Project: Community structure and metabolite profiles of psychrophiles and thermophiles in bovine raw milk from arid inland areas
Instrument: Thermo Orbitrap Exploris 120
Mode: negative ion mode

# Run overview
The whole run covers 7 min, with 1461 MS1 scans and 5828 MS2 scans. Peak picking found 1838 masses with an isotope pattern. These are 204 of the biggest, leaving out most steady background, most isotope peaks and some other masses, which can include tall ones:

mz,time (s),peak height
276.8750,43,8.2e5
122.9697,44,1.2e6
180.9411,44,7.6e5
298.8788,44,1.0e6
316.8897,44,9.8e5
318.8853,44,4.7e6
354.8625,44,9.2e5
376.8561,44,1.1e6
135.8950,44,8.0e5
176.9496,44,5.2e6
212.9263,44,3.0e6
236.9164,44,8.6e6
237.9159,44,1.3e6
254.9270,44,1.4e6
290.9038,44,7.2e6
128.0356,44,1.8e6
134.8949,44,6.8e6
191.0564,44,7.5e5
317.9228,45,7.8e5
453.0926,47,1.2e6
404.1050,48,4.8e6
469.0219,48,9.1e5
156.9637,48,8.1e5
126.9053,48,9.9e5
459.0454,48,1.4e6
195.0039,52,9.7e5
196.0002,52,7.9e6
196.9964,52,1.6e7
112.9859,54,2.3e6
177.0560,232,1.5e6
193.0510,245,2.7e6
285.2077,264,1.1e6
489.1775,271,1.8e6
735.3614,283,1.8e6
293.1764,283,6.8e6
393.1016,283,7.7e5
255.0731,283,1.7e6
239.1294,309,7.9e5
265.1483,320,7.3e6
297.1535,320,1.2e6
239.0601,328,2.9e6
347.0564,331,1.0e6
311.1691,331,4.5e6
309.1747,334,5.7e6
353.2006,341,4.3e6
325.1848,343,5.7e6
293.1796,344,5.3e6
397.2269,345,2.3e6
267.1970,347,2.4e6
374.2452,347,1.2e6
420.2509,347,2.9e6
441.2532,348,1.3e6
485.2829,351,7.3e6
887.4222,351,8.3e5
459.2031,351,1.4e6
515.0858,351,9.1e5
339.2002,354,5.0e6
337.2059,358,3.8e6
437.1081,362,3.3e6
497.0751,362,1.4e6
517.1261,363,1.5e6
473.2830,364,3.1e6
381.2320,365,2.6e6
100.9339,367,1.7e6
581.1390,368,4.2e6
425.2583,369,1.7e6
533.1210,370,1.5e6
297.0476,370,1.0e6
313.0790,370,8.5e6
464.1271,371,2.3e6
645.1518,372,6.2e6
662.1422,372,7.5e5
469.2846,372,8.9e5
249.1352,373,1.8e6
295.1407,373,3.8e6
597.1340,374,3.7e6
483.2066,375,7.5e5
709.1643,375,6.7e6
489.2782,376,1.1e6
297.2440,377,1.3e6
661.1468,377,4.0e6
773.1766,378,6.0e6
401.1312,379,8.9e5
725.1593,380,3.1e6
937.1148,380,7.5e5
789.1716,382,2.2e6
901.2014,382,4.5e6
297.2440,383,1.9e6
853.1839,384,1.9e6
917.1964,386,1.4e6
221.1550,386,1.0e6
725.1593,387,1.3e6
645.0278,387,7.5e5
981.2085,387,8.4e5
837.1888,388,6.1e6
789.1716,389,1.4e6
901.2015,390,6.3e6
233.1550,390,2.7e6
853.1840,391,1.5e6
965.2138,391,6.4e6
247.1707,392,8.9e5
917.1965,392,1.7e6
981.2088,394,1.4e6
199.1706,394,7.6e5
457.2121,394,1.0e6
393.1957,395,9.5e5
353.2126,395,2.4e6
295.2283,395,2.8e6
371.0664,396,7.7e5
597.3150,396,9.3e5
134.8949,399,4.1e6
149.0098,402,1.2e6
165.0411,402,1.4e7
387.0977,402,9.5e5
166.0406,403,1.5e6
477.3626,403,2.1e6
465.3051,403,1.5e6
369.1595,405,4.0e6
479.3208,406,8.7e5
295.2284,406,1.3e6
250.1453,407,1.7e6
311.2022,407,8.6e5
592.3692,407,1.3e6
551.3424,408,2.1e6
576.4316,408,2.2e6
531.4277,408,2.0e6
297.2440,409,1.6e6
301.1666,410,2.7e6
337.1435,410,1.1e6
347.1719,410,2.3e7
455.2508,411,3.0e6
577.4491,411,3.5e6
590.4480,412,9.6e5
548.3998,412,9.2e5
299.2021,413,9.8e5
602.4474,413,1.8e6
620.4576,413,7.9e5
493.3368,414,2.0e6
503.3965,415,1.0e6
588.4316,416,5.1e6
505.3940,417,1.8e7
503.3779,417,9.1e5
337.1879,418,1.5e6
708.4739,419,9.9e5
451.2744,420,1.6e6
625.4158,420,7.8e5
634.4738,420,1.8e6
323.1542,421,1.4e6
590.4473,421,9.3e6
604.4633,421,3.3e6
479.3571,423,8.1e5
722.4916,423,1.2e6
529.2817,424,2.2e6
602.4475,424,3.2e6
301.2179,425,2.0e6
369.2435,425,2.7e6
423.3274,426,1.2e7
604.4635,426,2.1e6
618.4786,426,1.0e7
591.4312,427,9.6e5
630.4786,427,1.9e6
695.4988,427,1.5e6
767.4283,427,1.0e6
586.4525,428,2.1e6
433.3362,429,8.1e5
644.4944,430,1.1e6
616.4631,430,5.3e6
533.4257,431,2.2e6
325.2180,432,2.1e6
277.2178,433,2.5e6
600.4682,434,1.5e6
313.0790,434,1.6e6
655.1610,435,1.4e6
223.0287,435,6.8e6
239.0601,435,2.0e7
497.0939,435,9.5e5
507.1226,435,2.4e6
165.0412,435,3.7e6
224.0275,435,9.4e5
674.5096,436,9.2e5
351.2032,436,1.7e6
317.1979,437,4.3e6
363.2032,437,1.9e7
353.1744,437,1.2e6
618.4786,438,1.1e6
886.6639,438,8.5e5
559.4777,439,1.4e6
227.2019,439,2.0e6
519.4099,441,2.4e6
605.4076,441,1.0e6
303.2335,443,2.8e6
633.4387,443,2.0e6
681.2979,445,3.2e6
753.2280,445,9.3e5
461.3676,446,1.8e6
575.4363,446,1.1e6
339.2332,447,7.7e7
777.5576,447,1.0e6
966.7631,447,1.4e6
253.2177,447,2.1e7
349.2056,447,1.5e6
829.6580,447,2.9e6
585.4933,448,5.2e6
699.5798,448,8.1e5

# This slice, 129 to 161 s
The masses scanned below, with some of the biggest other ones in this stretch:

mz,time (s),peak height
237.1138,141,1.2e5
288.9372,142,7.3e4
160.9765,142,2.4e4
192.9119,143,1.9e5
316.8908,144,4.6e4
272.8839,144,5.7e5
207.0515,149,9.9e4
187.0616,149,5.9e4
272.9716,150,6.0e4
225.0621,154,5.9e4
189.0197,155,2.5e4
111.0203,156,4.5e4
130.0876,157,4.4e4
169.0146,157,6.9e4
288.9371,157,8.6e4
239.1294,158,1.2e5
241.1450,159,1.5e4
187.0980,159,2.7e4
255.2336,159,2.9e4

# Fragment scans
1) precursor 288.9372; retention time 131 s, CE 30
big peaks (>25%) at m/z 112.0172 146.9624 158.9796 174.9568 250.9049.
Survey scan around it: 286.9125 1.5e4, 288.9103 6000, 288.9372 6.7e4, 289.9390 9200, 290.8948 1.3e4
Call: Reads as inorganic or metal-containing ion.

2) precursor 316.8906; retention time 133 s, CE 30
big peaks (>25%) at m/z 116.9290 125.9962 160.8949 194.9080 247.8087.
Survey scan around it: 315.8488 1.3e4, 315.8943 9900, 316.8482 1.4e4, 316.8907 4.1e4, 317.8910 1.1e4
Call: Reads as inorganic or metal-containing ion.

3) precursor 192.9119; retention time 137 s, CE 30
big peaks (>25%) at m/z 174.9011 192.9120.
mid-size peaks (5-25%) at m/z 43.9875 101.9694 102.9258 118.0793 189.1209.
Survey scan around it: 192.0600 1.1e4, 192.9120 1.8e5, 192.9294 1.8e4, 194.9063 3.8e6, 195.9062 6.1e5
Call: Reads as inorganic or metal-containing ion.

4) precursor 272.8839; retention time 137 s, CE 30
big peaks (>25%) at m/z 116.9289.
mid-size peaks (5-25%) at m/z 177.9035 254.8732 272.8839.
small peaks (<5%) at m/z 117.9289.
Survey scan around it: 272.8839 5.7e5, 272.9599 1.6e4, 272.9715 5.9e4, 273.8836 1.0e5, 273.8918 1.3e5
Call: Reads as inorganic or metal-containing ion.

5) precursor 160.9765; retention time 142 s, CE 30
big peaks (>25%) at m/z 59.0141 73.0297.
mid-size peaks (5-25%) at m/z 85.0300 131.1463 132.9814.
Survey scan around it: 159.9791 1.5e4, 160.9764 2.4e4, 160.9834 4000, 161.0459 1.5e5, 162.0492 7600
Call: No confident match or formula. The spectrum may be mixed.

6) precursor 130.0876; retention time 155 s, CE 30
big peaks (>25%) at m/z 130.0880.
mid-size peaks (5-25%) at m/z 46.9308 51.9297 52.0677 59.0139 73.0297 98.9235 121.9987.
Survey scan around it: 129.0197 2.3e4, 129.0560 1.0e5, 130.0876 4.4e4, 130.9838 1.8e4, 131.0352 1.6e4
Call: Likely formula C6H13NO2 ([M-H]-, ion C6H12NO2-).

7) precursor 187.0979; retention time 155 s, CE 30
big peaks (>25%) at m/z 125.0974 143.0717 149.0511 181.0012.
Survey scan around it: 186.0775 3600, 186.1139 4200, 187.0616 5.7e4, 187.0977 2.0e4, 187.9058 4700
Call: Likely formula C9H16O4 ([M-H]-, ion C9H15O4-). The spectrum may be mixed.
Peak formulas, by exact mass:
- 125.0974 C8H13O- (loss of CH2O3)
- 143.0717 C7H11O3- (loss of C2H4O)
Candidates for C9H16O4 [M-H]-, with the chance of each:
- Azelaic acid, O=C(O)CCCCCCCC(=O)O (0.43)
- none of these (0.57)

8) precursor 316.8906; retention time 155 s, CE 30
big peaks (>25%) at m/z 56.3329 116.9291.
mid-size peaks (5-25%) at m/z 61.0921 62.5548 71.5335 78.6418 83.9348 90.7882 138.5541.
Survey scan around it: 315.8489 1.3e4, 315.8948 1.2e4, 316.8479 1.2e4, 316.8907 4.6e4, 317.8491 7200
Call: Reads as inorganic or metal-containing ion. This scan alone may not settle the call.

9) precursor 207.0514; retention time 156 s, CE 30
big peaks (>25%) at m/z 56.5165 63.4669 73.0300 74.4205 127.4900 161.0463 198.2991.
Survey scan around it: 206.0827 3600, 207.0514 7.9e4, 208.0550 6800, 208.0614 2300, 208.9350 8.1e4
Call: The ion is C7H11O7-.
Peak formulas, by exact mass:
- 73.0300 C3H5O2- (loss of C4H6O5)
- 161.0463 C6H9O5- (loss of CH2O2)

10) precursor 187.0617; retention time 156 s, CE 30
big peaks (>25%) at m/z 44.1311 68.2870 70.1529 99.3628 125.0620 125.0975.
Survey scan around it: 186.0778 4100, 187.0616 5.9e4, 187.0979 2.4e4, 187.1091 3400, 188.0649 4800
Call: The ion is C8H11O5-. This scan alone may not settle the call. Much of the strong signal is not assigned to this ion.

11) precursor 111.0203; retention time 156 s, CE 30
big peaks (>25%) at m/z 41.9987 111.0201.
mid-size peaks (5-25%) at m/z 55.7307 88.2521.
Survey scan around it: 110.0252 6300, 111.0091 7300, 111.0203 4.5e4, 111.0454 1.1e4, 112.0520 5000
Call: Likely formula C4H4N2O2 ([M-H]-, ion C4H3N2O2-). This scan alone may not settle the call.
Peak formulas, by exact mass:
- 41.9987 CNO- (loss of C3H3NO)
- 111.0201 precursor
Candidates for C4H4N2O2 [M-H]-, with the chance of each:
- Uracil, O=c1cc[nH]c(=O)[nH]1 (0.14)
- none of these (0.86)

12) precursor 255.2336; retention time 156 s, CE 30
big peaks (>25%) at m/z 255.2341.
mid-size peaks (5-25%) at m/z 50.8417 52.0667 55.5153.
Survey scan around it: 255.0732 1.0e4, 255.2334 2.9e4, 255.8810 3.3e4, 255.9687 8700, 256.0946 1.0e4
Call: The ion is C16H31O2-. This scan alone may not settle the call. The spectrum may be mixed.

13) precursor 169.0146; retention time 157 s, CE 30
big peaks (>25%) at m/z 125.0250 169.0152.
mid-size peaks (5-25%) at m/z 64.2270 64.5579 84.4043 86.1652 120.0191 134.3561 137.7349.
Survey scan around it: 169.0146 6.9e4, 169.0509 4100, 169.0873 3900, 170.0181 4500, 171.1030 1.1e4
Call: The ion is C7H5O5-.

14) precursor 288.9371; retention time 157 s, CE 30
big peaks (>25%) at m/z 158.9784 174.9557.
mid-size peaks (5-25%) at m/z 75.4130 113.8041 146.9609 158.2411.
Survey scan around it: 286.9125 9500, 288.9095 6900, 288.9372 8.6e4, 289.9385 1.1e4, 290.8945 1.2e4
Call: Reads as inorganic or metal-containing ion.

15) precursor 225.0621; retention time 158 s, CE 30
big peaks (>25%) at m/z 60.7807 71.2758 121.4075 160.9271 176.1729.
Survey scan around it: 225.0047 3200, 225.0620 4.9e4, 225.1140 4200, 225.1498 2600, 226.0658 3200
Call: The ion is C7H13O8-. This scan alone may not settle the call. Much of the strong signal is not assigned to this ion.

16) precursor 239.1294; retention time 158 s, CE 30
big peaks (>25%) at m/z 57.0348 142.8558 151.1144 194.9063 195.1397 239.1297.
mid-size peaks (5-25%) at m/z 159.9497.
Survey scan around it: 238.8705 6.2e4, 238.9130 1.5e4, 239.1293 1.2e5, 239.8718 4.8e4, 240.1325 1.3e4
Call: The ion is C13H19O4-. This scan alone may not settle the call. The spectrum may be mixed.
Peak formulas, by exact mass:
- 57.0348 C3H5O- (loss of C10H14O3)
- 195.1397 C12H19O2- (loss of CO2)
- 239.1297 precursor

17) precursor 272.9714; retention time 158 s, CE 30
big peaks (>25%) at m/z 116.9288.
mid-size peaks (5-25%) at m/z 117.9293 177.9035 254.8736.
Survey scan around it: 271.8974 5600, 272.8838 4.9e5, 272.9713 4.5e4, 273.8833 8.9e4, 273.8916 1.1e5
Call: Reads as inorganic or metal-containing ion. The spectrum may be mixed.

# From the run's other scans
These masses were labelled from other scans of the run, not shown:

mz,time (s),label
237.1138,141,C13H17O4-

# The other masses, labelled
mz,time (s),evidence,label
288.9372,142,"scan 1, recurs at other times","probably an inorganic or metal-containing ion (perhaps background, or a peak's tail)"
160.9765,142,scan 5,no label
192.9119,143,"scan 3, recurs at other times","probably an inorganic or metal-containing ion (perhaps background, or a peak's tail)"
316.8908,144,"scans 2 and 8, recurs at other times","probably an inorganic or metal-containing ion (perhaps background, or a peak's tail)"
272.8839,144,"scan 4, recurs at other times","probably an inorganic or metal-containing ion (perhaps background, or a peak's tail)"
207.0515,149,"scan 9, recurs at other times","C7H11O7- (perhaps background, or a peak's tail)"
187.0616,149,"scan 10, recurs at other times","probably C8H11O5- (the spectrum may be mixed) (perhaps background, or a peak's tail)"
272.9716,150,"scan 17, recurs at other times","probably an inorganic or metal-containing ion (perhaps background, or a peak's tail)"
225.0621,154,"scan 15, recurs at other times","probably C7H13O8- (the spectrum may be mixed) (perhaps background, or a peak's tail)"
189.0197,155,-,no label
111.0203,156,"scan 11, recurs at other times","probably C4H4N2O2 [M-H]- (perhaps background, or a peak's tail)"
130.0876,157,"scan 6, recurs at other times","probably C6H13NO2 [M-H]- (perhaps background, or a peak's tail)"
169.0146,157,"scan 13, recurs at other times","probably C7H5O5- (perhaps background, or a peak's tail)"
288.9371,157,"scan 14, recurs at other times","probably an inorganic or metal-containing ion (perhaps background, or a peak's tail)"
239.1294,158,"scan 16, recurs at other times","probably C13H19O4- (the spectrum may be mixed) (perhaps background, or a peak's tail)"
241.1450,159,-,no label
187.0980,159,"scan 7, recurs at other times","probably C9H16O4 [M-H]- (the spectrum may be mixed) (perhaps background, or a peak's tail)"
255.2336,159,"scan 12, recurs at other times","probably C16H31O2- (the spectrum may be mixed) (perhaps background, or a peak's tail)"